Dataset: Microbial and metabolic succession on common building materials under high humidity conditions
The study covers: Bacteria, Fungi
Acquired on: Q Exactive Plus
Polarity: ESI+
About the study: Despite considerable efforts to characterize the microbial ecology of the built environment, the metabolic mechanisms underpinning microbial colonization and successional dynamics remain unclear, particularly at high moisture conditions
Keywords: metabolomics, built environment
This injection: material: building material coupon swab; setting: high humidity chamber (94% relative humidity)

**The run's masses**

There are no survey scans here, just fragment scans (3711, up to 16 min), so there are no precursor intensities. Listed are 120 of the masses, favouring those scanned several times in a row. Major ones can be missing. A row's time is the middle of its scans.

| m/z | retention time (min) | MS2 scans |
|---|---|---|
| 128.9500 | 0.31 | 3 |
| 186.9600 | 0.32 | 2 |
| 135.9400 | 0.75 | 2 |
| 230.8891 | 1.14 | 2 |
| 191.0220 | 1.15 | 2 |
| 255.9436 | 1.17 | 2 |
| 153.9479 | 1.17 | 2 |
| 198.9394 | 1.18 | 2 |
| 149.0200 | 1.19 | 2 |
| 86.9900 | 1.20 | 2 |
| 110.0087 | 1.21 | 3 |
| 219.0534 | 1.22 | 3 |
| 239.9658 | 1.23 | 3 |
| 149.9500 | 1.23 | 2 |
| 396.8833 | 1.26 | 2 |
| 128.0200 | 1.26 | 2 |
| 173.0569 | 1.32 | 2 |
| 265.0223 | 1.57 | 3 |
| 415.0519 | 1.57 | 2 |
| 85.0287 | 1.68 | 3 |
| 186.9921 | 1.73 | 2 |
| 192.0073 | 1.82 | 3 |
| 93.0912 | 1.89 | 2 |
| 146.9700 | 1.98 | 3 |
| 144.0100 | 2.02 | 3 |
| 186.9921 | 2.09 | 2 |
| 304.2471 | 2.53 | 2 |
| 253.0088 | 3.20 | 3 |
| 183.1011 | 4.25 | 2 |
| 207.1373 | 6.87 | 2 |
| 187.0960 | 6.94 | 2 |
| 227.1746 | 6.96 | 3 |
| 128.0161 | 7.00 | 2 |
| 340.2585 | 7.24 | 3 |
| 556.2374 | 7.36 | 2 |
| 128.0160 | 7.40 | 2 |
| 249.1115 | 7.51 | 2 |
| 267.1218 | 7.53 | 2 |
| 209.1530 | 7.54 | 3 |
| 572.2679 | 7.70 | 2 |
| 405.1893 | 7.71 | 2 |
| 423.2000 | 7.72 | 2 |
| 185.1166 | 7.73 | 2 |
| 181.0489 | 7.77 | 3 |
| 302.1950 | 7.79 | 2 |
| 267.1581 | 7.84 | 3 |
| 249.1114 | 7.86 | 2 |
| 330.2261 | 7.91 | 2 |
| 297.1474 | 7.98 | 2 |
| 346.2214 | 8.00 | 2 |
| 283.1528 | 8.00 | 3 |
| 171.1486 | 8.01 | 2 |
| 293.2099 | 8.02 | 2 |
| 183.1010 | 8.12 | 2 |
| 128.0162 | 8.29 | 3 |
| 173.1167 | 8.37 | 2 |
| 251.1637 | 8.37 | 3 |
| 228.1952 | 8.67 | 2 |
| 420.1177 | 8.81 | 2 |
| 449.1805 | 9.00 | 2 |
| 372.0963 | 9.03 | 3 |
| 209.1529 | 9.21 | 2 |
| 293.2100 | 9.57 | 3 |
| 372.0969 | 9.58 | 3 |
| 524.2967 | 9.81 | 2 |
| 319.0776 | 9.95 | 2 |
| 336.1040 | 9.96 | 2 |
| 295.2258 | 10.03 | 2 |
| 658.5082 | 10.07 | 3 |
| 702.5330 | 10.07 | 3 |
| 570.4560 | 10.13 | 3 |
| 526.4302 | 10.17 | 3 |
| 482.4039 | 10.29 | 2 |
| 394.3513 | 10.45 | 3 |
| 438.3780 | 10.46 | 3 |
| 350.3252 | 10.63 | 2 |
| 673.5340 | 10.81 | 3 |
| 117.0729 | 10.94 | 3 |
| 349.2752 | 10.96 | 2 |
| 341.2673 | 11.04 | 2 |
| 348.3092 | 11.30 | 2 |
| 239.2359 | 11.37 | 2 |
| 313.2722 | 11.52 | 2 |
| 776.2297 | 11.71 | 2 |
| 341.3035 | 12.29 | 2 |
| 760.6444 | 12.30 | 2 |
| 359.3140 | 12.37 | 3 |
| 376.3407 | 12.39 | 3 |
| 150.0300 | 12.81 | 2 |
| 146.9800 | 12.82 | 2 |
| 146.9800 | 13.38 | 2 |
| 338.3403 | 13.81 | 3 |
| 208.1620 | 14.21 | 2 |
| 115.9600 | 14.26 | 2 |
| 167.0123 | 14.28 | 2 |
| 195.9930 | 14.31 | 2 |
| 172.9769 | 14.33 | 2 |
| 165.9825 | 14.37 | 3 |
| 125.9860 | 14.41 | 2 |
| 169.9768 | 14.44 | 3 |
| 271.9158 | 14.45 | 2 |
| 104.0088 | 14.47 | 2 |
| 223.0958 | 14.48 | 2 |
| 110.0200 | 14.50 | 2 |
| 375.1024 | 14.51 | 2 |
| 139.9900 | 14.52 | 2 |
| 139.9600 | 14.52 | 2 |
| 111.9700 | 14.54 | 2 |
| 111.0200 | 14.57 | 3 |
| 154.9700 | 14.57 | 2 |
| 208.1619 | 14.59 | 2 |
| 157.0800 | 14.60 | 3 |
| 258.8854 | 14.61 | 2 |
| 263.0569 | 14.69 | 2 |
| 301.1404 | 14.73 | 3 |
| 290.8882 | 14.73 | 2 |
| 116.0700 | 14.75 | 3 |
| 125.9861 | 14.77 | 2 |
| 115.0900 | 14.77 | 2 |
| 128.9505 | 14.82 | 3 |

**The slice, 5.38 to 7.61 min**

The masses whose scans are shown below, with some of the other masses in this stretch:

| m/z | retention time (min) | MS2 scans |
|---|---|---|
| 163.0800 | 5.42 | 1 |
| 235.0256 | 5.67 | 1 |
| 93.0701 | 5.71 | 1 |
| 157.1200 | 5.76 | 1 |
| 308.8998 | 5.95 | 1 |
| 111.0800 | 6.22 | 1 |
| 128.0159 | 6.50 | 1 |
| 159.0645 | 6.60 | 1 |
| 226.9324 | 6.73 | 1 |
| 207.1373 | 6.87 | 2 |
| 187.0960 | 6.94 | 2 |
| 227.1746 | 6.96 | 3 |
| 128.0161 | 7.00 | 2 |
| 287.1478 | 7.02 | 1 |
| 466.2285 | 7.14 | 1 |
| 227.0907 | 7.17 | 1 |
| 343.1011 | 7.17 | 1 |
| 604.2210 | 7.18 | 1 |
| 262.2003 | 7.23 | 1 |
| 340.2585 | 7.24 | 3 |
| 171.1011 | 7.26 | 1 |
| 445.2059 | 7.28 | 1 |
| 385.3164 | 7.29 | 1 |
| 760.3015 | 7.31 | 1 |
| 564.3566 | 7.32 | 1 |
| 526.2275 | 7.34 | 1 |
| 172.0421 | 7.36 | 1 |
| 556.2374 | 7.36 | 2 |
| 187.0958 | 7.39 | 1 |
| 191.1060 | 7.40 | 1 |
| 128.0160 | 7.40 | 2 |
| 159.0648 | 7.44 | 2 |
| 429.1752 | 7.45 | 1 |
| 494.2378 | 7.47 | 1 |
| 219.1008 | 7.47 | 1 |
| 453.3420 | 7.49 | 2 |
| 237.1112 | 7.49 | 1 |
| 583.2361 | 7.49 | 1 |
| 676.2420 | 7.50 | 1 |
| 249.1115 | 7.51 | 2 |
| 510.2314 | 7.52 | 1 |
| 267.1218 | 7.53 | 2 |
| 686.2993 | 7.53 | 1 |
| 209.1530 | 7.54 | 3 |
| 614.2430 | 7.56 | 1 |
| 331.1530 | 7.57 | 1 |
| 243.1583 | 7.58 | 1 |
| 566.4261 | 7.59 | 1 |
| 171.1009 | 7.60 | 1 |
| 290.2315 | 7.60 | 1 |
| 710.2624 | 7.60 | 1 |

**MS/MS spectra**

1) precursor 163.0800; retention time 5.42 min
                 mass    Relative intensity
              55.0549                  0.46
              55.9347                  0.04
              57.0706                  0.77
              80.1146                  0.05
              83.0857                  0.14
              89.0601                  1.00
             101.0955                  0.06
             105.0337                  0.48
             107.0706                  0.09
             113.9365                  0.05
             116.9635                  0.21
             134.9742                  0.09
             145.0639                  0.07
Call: Small ions: 89.0601 C4H9O2+, 83.0857 C6H11+, 57.0706 C4H9+, 55.0549 C4H7+. Often a marker: 89.0601 (polyethylene glycol unit); isomers are possible. Formula: undetermined. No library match.

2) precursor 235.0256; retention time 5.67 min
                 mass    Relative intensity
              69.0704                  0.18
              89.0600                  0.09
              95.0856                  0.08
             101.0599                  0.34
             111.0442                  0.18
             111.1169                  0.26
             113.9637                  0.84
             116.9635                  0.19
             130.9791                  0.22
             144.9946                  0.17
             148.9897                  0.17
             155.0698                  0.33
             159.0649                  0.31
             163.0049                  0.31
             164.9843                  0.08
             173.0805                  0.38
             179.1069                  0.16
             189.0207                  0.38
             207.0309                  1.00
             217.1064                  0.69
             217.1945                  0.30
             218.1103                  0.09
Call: Likely iron adduct ion: FeC7H15O5+.

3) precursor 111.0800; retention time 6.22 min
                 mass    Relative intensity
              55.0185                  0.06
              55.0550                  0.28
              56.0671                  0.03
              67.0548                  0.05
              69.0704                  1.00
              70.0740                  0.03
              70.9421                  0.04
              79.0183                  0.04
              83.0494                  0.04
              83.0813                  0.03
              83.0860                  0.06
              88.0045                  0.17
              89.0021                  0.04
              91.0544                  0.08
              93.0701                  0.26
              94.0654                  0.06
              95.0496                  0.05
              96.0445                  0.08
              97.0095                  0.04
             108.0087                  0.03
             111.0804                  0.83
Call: C7H11O+; most likely C7H10O as [M+H]+. No structure assigned. Class: Organooxygen compounds.
Peak formulas, by exact mass:
- 55.0185 C3H3O+ loss of C4H8
- 55.0550 C4H7+ loss of C3H4O
- 67.0548 C5H7+ loss of C2H4O
- 69.0704 C5H9+ loss of C2H2O
- 83.0494 C5H7O+ loss of C2H4
- 83.0860 C6H11+ loss of CO
- 93.0701 C7H9+ loss of H2O
- 95.0496 C6H7O+ loss of CH4
- 111.0804 precursor
Ranked candidates for C7H10O [M+H]+:
- hepta-3,5-dien-2-one, CC=CC=CC(C)=O, p=0.12
- 4-methylhexa-3,5-dien-2-one, C=CC(C)=CC(C)=O, p=0.06
- none of these, p=0.82

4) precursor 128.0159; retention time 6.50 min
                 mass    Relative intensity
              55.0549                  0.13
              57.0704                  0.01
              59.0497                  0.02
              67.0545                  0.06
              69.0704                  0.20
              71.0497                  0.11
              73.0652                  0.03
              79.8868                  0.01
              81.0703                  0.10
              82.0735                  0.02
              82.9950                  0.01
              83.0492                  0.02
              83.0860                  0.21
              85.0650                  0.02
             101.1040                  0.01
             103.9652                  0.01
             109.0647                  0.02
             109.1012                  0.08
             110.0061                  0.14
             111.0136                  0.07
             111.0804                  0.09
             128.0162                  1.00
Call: Ion formula C5H6NOS+; adduct and structure open.

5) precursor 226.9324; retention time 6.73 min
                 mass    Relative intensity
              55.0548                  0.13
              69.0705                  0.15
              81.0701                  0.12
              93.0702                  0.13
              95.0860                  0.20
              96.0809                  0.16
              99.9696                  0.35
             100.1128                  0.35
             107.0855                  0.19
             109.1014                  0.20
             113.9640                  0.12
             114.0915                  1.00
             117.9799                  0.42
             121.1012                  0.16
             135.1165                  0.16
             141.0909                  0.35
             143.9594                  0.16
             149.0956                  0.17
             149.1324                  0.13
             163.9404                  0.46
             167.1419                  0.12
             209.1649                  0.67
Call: Formula: undetermined. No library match.

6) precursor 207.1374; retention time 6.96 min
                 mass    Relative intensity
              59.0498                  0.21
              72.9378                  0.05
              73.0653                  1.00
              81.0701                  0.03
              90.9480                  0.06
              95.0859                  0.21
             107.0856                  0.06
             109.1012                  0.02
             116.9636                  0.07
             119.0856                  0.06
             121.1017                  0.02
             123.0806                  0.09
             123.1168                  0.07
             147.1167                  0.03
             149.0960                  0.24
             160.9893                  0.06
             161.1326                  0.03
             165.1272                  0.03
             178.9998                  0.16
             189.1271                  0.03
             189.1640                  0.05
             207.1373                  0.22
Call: Ion formula C13H19O2+; adduct and structure open.
Peak formulas, by exact mass:
- 59.0498 C3H7O+ loss of C10H12O
- 73.0653 C4H9O+ loss of C9H10O
- 95.0859 C7H11+ loss of C6H8O2
- 107.0856 C8H11+ loss of C5H8O2
- 119.0856 C9H11+ loss of C4H8O2
- 123.0806 C8H11O+ loss of C5H8O
- 123.1168 C9H15+ loss of C4H4O2
- 149.0960 C10H13O+ loss of C3H6O
- 207.1373 precursor

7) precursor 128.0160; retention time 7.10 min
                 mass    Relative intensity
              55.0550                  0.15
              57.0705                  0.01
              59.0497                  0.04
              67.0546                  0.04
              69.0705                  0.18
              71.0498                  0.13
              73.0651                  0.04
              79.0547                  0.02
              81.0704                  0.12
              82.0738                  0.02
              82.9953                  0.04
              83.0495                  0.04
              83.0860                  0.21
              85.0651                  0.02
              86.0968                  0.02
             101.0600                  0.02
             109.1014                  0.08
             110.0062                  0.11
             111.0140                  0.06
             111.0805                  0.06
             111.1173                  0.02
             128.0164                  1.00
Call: Ion formula C5H6NOS+; adduct and structure open.

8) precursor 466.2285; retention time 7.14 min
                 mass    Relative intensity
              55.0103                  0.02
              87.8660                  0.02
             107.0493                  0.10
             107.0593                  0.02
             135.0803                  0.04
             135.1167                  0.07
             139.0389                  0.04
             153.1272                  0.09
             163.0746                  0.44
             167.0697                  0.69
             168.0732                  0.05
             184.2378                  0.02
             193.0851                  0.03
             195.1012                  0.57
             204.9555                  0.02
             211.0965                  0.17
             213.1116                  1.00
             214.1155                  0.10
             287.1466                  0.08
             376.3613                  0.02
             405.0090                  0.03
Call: C20H36NO11+; most likely C20H32O11 as [M+NH4]+. No structure assigned.
Peak formulas, by exact mass:
- 107.0493 C7H7O+
- 135.0803 C9H11O+
- 135.1167 C10H15+
- 139.0389 C7H7O3+
- 153.1272 C10H17O+
- 163.0746 C10H11O2+
- 167.0697 C9H11O3+
- 195.1012 C11H15O3+
- 211.0965 C11H15O4+
- 213.1116 C11H17O4+
Ranked candidates for C20H32O11 [M+NH4]+:
- COc1cc(CCCO)cc(OC)c1OC(CO)COC1OC(CO)C(O)C(O)C1O (in silico), p=0.14
- COc1cc(OC(CO)COC2OC(CO)C(O)C(O)C2O)c(OC)cc1CCCO, p=0.06
- none of these, p=0.80

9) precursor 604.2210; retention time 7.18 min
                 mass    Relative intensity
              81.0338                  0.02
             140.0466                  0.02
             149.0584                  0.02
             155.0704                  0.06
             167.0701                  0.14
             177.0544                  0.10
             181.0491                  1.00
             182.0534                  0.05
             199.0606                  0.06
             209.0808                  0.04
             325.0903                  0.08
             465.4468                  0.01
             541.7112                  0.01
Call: C26H38NO15+; most likely C26H34O15 as [M+NH4]+. No structure assigned. Class: Tannins.
Peak formulas, by exact mass:
- 155.0704 C8H11O3+
- 167.0701 C9H11O3+
- 177.0544 C10H9O3+
- 181.0491 C9H9O4+
- 199.0606 C9H11O5+
- 325.0903 C15H17O8+
Ranked candidates for C26H34O15 [M+NH4]+:
- COc1cc(C(=O)OCC2OC(OC(CO)C(O)c3cc(OC)c(O)c(OC)c3)C(O)C(O)C2O)cc(OC)c1O, p=0.45
- COc1cc(C(=O)OCC2OC(Oc3c(OC)cc(C(O)C(O)CO)cc3OC)C(O)C(O)C2O)cc(OC)c1O (in silico), p=0.10
- none of these, p=0.45

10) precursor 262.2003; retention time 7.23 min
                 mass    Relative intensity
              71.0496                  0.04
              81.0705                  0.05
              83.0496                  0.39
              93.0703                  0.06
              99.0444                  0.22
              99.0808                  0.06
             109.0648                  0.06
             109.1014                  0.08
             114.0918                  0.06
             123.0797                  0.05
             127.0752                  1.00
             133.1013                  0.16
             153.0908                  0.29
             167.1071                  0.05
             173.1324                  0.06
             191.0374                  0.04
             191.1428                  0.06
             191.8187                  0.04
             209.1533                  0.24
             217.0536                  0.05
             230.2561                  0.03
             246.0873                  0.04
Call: C13H28NO4+; most likely C13H24O4 as [M+NH4]+. No structure assigned.
Peak formulas, by exact mass:
- 71.0496 C4H7O+ loss of C9H21NO3
- 81.0705 C6H9+
- 83.0496 C5H7O+
- 93.0703 C7H9+
- 99.0444 C5H7O2+
- 99.0808 C6H11O+ loss of C7H17NO3
- 109.0648 C7H9O+
- 109.1014 C8H13+
- 123.0797 C8H11O+
- 127.0752 C7H11O2+
- 133.1013 C10H13+
- 167.1071 C10H15O2+
- 173.1324 C13H17+
- 191.1428 C13H19O+
- 209.1533 C13H21O2+ loss of 2 H2O + NH3

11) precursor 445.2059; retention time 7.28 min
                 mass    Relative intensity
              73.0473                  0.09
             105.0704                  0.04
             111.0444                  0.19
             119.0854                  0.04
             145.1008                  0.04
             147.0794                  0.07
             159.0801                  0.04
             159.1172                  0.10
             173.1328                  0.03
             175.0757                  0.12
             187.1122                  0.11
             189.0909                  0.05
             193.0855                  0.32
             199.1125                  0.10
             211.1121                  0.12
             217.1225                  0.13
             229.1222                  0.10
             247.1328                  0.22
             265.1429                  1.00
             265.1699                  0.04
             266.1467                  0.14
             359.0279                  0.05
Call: Level 3: C21H32O10 | [M+H]+ | CC(C=CC1(O)C2(C)COC1(C)CC(OC1OC(CO)C(O)C(O)C1O)C2)=CC(=O)O or isomer. Belongs to Lipids and lipid-like molecules > Prenol lipids.
Peak formulas, by exact mass:
- 105.0704 C8H9+
- 111.0444 C6H7O2+
- 119.0854 C9H11+
- 145.1008 C11H13+
- 147.0794 C10H11O+
- 159.0801 C11H11O+
- 159.1172 C12H15+
- 173.1328 C13H17+
- 175.0757 C11H11O2+
- 187.1122 C13H15O+
- 189.0909 C12H13O2+
- 193.0855 C11H13O3+
- 199.1125 C14H15O+
- 211.1121 C15H15O+
- 217.1225 C14H17O2+
- 229.1222 C15H17O2+
- 247.1328 C15H19O3+ loss of C6H14O7
- 265.1429 C15H21O4+ loss of C6H12O6

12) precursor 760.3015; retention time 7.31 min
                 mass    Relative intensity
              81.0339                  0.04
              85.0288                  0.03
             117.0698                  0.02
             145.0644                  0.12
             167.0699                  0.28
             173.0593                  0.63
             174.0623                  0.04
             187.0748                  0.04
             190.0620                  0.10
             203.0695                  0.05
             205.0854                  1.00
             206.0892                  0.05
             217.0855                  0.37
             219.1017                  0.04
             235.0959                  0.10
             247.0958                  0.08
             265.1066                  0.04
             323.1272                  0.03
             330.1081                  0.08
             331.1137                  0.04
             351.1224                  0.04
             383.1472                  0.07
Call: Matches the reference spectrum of Eleutheroside E. Formula C34H46O18, ion [M+NH4]+, structure O(C)c1cc(C2OCC3C(c4cc(OC)c(OC5OC(CO)C(O)C(O)C5O)c(OC)c4)OCC23)cc(OC)c1OC1OC(CO)C(O)C(O)C1O. Regioisomers cannot be ruled out by MS2.
Peak formulas, by exact mass:
- 167.0699 C9H11O3+
- 173.0593 C11H9O2+
- 203.0695 C12H11O3+
- 205.0854 C12H13O3+
- 217.0855 C13H13O3+
- 219.1017 C13H15O3+
- 235.0959 C13H15O4+
- 247.0958 C14H15O4+
- 265.1066 C14H17O5+
- 323.1272 C20H19O4+
- 351.1224 C21H19O5+
- 383.1472 C22H23O6+

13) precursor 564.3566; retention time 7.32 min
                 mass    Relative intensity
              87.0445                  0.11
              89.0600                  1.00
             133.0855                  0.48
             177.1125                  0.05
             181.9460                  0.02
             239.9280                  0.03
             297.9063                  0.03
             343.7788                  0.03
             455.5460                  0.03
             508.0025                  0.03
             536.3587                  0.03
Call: Best structure, with high confidence: dodecaethylene glycol, OCCOCCOCCOCCOCCOCCOCCOCCOCCOCCOCCOCCO (C24H50O13, [M+NH4]+).
Peak formulas, by exact mass:
- 87.0445 C4H7O2+
- 89.0600 C4H9O2+
- 133.0855 C6H13O3+
- 177.1125 C8H17O4+
Ranked candidates for C24H50O13 [M+NH4]+:
- dodecaethylene glycol, OCCOCCOCCOCCOCCOCCOCCOCCOCCOCCOCCOCCO, p=0.96
- none of these, p=0.04

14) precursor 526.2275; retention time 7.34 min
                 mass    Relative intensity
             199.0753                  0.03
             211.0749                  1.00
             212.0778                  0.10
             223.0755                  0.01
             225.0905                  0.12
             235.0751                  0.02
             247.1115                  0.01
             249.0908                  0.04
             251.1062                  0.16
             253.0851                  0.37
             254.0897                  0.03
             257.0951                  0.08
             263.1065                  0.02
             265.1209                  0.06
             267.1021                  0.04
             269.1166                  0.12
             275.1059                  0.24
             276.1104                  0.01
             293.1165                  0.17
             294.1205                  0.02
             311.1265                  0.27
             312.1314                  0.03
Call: C25H36NO11+; most likely C25H32O11 as [M+NH4]+. No structure assigned. Class: Diarylheptanoids.
Peak formulas, by exact mass:
- 211.0749 C14H11O2+
- 225.0905 C15H13O2+
- 251.1062 C17H15O2+
- 253.0851 C16H13O3+
- 257.0951 C19H13O+
- 265.1209 C18H17O2+
- 269.1166 C17H17O3+
- 275.1059 C19H15O2+

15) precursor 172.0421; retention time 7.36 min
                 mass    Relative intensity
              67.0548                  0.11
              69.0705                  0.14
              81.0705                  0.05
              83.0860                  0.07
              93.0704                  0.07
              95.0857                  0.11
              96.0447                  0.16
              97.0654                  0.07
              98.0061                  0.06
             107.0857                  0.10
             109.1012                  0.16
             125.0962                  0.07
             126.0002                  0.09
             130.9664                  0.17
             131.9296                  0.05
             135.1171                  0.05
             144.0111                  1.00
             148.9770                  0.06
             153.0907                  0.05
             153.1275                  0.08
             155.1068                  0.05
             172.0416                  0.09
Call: C7H10NO2S+; most likely C7H9NO2S as [M+H]+. No structure assigned.
Peak formulas, by exact mass:
- 67.0548 C5H7+ loss of C2H3NO2S
- 69.0705 C5H9+ loss of C2HNO2S
- 81.0705 C6H9+ loss of CHNO2S
- 93.0704 C7H9+ loss of HNO2S
- 96.0447 C5H6NO+ loss of C2H4OS
- 97.0654 C6H9O+ loss of CHNOS
- 98.0061 C4H4NS+ loss of C3H6O2
- 126.0002 C5H4NOS+ loss of C2H6O
- 144.0111 C5H6NO2S+ loss of C2H4
- 172.0416 precursor

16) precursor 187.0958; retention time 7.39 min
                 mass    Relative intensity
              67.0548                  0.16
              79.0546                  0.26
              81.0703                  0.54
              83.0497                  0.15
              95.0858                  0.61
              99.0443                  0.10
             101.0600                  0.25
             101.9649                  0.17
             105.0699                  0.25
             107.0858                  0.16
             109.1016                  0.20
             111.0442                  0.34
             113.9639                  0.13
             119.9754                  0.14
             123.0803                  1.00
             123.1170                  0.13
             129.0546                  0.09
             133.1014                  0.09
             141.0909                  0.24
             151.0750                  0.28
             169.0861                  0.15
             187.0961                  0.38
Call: Ion formula C9H15O4+; adduct and structure open.
Peak formulas, by exact mass:
- 67.0548 C5H7+ loss of C4H8O4
- 79.0546 C6H7+ loss of C3H8O4
- 81.0703 C6H9+ loss of C3H6O4
- 83.0497 C5H7O+ loss of C4H8O3
- 95.0858 C7H11+ loss of C2H4O4
- 99.0443 C5H7O2+ loss of C4H8O2
- 101.0600 C5H9O2+ loss of C4H6O2
- 105.0699 C8H9+
- 107.0858 C8H11+ loss of CH4O4
- 109.1016 C8H13+ loss of CH2O4
- 111.0442 C6H7O2+ loss of C3H8O2
- 123.0803 C8H11O+ loss of CH2O2 + H2O
- 129.0546 C6H9O3+ loss of C3H6O
- 141.0909 C8H13O2+ loss of CH2O2
- 151.0750 C9H11O2+ loss of 2 H2O
- 169.0861 C9H13O3+ loss of H2O
- 187.0961 precursor

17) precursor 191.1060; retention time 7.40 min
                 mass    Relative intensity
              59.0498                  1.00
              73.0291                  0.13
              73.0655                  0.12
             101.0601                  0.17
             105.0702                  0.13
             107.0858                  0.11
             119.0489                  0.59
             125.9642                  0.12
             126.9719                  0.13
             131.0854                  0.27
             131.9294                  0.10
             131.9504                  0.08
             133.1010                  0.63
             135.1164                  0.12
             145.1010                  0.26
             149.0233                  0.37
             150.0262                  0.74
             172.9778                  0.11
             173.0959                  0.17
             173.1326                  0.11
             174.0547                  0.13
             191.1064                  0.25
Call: Ion formula C12H15O2+; adduct and structure open.
Peak formulas, by exact mass:
- 59.0498 C3H7O+ loss of C9H8O
- 73.0291 C3H5O2+ loss of C9H10
- 73.0655 C4H9O+ loss of C8H6O
- 101.0601 C5H9O2+ loss of C7H6
- 105.0702 C8H9+ loss of C4H6O2
- 107.0858 C8H11+ loss of C4H4O2
- 119.0489 C8H7O+ loss of C4H8O
- 131.0854 C10H11+ loss of C2H4O2
- 133.1010 C10H13+ loss of C2H2O2
- 135.1164 C10H15+ loss of C2O2
- 145.1010 C11H13+ loss of CH2O2
- 173.0959 C12H13O+ loss of H2O
- 191.1064 precursor

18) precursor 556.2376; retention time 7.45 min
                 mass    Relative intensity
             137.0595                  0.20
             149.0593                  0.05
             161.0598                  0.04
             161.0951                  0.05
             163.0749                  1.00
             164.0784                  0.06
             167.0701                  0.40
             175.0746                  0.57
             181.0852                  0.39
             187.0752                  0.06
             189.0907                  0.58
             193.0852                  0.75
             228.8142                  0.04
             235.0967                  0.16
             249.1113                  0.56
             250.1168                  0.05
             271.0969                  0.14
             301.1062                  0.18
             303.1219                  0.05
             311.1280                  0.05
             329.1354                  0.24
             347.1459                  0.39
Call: C26H38NO12+; most likely C26H34O12 as [M+NH4]+. No structure assigned.
Peak formulas, by exact mass:
- 137.0595 C8H9O2+
- 149.0593 C9H9O2+
- 161.0951 C11H13O+
- 163.0749 C10H11O2+
- 167.0701 C9H11O3+
- 175.0746 C11H11O2+
- 181.0852 C10H13O3+
- 187.0752 C12H11O2+
- 189.0907 C12H13O2+
- 193.0852 C11H13O3+
- 235.0967 C13H15O4+
- 249.1113 C14H17O4+
- 271.0969 C16H15O4+
- 301.1062 C17H17O5+
- 303.1219 C17H19O5+

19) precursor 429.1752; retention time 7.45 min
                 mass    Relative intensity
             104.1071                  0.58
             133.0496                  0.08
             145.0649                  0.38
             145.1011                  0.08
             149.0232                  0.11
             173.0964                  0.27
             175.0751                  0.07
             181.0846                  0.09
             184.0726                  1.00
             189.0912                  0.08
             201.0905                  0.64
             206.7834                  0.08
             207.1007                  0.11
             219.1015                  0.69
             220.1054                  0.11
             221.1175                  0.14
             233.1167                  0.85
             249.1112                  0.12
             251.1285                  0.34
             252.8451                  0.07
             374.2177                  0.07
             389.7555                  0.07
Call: Neutral losses: C6H12O6 to 249.1112. Small ions: 145.1011 C11H13+, 104.1071 C5H14NO+. Often a marker: 104.1071 (choline); isomers are possible. Ranked ion formulas (unconfirmed): C21H25N4O6+ 0.33. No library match.

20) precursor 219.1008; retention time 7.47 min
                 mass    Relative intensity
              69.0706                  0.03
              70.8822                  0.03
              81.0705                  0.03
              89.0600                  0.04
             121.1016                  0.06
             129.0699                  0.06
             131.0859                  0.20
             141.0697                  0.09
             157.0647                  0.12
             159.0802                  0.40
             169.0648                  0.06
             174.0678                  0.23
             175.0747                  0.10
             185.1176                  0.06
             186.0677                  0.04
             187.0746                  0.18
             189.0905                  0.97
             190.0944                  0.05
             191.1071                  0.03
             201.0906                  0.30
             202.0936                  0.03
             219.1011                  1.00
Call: Ion formula C13H15O3+; adduct and structure open.
Peak formulas, by exact mass:
- 121.1016 C9H13+ loss of C4H2O3
- 129.0699 C10H9+ loss of C3H6O3
- 131.0859 C10H11+ loss of C3H4O3
- 141.0697 C11H9+ loss of C2H6O3
- 157.0647 C11H9O+ loss of C2H6O2
- 159.0802 C11H11O+ loss of C2H4O2
- 169.0648 C12H9O+
- 174.0678 C11H10O2+•
- 175.0747 C11H11O2+ loss of C2H4O
- 187.0746 C12H11O2+ loss of CH4O
- 189.0905 C12H13O2+ loss of CH2O
- 201.0906 C13H13O2+ loss of H2O
- 219.1011 precursor

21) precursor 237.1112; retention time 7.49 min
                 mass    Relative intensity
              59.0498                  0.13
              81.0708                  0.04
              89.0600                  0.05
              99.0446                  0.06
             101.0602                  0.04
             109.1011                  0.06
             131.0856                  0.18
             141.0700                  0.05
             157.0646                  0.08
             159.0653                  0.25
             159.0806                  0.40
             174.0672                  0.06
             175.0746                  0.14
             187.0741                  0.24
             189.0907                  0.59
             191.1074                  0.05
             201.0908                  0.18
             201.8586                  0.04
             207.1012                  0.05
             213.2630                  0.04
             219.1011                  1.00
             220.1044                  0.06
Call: C13H17O4+; most likely C13H16O4 as [M+H]+. No structure assigned.
Peak formulas, by exact mass:
- 59.0498 C3H7O+ loss of C10H10O3
- 89.0600 C4H9O2+ loss of C9H8O2
- 99.0446 C5H7O2+ loss of C8H10O2
- 101.0602 C5H9O2+ loss of C8H8O2
- 109.1011 C8H13+ loss of C5H4O4
- 131.0856 C10H11+ loss of C3H6O4
- 141.0700 C11H9+
- 157.0646 C11H9O+
- 159.0653 C7H11O4+ loss of C6H6
- 159.0806 C11H11O+ loss of C2H6O3
- 175.0746 C11H11O2+ loss of C2H6O2
- 189.0907 C12H13O2+ loss of CH4O2
- 191.1074 C12H15O2+ loss of CH2O2
- 201.0908 C13H13O2+ loss of 2 H2O
- 207.1012 C12H15O3+ loss of CH2O
- 219.1011 C13H15O3+ loss of H2O
Ranked candidates for C13H16O4 [M+H]+:
- COc1cc(C2OCC3COCC32)ccc1O, p=0.32
- COc1cc(C23COCC2COC3)ccc1O, p=0.11
- none of these, p=0.57

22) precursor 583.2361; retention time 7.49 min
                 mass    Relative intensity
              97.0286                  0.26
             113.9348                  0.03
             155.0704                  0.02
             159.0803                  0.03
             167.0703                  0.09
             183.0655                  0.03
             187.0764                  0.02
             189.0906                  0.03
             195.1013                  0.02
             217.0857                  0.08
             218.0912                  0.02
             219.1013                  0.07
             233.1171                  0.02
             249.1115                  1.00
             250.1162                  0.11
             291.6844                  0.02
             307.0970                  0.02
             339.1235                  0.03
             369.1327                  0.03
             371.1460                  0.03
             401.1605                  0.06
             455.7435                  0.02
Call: C28H38O13, [M+H]+: Lyoniresinol 9'-glucoside or an isomer (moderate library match). c1(O)c(OC)cc(C2c3c(cc(OC)c(O)c3OC)CC(CO)C2COC2OC(CO)C(O)C(O)C2O)cc1OC.
Peak formulas, by exact mass:
- 159.0803 C11H11O+
- 167.0703 C9H11O3+
- 187.0764 C12H11O2+
- 189.0906 C12H13O2+
- 219.1013 C13H15O3+
- 233.1171 C14H17O3+
- 249.1115 C14H17O4+

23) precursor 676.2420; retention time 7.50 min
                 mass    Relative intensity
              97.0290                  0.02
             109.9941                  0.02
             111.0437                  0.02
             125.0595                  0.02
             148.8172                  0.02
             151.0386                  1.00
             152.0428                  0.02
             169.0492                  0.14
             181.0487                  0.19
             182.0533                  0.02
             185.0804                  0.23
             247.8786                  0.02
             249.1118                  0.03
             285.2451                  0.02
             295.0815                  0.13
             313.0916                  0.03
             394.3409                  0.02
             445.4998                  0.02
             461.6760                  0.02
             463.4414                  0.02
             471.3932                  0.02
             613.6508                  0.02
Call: C29H42NO17+; most likely C29H38O17 as [M+NH4]+. No structure assigned. Class: Tannins.
Peak formulas, by exact mass:
- 151.0386 C8H7O3+
- 169.0492 C8H9O4+
- 181.0487 C9H9O4+
- 185.0804 C9H13O4+
- 295.0815 C14H15O7+

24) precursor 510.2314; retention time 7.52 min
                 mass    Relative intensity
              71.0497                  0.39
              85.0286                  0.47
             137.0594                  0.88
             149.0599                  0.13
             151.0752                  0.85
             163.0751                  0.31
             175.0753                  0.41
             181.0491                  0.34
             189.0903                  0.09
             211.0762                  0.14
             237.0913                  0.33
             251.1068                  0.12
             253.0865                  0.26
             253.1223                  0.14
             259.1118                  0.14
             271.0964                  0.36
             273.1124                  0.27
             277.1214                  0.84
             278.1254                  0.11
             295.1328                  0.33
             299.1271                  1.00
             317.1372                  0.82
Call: Formula C25H32O10, ion [M+NH4]+. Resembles Massonianoside B (COc1cc(C2Oc3c(O)cc(CCCO)cc3C2CO)ccc1OC1OC(C)C(O)C(O)C1O) but not peak for peak; possibly an isomer.
Peak formulas, by exact mass:
- 71.0497 C4H7O+
- 85.0286 C4H5O2+
- 137.0594 C8H9O2+
- 149.0599 C9H9O2+
- 151.0752 C9H11O2+
- 163.0751 C10H11O2+
- 175.0753 C11H11O2+
- 189.0903 C12H13O2+
- 253.1223 C17H17O2+
- 271.0964 C16H15O4+
- 273.1124 C16H17O4+
- 299.1271 C18H19O4+
- 317.1372 C18H21O5+ loss of C7H15NO5

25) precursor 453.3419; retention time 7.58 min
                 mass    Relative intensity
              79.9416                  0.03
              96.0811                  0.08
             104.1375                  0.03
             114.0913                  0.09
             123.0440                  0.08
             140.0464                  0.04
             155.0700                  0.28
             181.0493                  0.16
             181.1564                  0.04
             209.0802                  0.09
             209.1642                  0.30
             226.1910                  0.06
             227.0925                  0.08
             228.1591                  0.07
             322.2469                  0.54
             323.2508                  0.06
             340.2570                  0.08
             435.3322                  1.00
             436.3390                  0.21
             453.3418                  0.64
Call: Ion formula C24H45N4O4+; adduct and structure open. Class: Lactams.
Peak formulas, by exact mass:
- 96.0811 C6H10N+
- 114.0913 C6H12NO+
- 123.0440 C7H7O2+
- 155.0700 C8H11O3+
- 181.0493 C9H9O4+
- 209.0802 C11H13O4+
- 209.1642 C12H21N2O+
- 226.1910 C12H24N3O+
- 228.1591 C12H22NO3+
- 322.2469 C18H32N3O2+ loss of C6H13NO2
- 435.3322 C24H43N4O3+ loss of H2O
- 436.3390 C24H44N4O3+•
- 453.3418 precursor

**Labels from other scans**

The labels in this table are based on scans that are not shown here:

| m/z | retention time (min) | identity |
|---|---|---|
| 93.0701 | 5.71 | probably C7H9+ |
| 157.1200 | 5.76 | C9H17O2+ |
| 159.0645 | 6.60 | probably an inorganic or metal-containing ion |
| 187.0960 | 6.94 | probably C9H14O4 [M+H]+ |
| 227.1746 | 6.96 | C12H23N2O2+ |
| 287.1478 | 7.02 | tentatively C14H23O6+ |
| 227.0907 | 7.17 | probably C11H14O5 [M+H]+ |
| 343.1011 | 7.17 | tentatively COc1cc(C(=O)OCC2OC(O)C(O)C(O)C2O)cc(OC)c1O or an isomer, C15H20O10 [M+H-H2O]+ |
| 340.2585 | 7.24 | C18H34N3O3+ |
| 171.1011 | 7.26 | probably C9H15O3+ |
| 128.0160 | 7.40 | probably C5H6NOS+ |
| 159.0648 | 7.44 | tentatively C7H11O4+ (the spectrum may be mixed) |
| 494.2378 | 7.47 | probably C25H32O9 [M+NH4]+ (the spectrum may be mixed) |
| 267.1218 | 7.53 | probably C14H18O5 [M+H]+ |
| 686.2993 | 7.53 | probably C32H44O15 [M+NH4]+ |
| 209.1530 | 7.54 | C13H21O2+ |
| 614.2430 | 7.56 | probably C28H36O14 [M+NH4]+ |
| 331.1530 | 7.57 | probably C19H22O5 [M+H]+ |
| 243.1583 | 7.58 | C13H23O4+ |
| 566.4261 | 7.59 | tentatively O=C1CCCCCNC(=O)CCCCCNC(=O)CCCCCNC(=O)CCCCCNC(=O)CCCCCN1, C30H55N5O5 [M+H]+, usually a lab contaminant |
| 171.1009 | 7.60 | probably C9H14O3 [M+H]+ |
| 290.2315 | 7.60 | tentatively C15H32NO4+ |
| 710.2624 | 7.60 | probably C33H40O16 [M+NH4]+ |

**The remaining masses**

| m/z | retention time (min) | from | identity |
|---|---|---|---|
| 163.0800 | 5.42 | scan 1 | no label |
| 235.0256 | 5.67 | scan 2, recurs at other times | probably an iron adduct ion (perhaps background, or a peak's tail) |
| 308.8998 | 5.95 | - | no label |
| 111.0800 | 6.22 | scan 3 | probably C7H10O [M+H]+ |
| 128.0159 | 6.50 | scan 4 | probably C5H6NOS+ |
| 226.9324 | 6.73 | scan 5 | no label |
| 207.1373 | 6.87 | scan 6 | C13H19O2+ |
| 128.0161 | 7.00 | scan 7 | probably C5H6NOS+ |
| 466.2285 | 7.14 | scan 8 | probably C20H32O11 [M+NH4]+ |
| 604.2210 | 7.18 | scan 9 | probably C26H34O15 [M+NH4]+ |
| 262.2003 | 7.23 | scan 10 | probably C13H24O4 [M+NH4]+ |
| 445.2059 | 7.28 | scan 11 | tentatively CC(C=CC1(O)C2(C)COC1(C)CC(OC1OC(CO)C(O)C(O)C1O)C2)=CC(=O)O or an isomer, C21H32O10 [M+H]+ |
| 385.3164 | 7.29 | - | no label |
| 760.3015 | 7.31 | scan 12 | putatively Eleutheroside E or an isomer, C34H46O18 [M+NH4]+ |
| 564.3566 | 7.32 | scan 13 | dodecaethylene glycol, C24H50O13 [M+NH4]+, usually a lab contaminant |
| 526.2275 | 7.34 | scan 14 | probably C25H32O11 [M+NH4]+ |
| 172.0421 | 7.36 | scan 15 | probably C7H9NO2S [M+H]+ |
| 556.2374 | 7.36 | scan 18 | probably C26H34O12 [M+NH4]+ |
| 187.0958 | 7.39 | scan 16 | C9H15O4+ |
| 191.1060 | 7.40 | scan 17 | C12H15O2+ |
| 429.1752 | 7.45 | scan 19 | no label |
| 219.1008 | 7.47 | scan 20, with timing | probably [M+H-H2O]+ of the molecule that gives 237.1112 (C13H16O4) |
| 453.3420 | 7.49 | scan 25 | C24H45N4O4+ |
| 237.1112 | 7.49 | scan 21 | probably C13H16O4 [M+H]+ |
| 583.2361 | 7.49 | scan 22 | tentatively Lyoniresinol 9'-glucoside or an isomer, C28H38O13 [M+H]+ |
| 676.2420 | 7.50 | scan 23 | probably C29H38O17 [M+NH4]+ |
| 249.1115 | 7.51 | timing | probably [M+H-H2O]+ of the molecule that gives 267.1218 (C14H18O5) |
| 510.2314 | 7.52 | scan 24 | tentatively Massonianoside B or an isomer, C25H32O10 [M+NH4]+ |

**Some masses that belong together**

- At 7.49 min, 2 masses probably come from one molecule, C13H16O4: 237.1112 [M+H]+ and 219.1008 [M+H-H2O]+.
- At 7.53 min, 2 masses probably come from one molecule, C14H18O5: 267.1218 [M+H]+ and 249.1115 [M+H-H2O]+.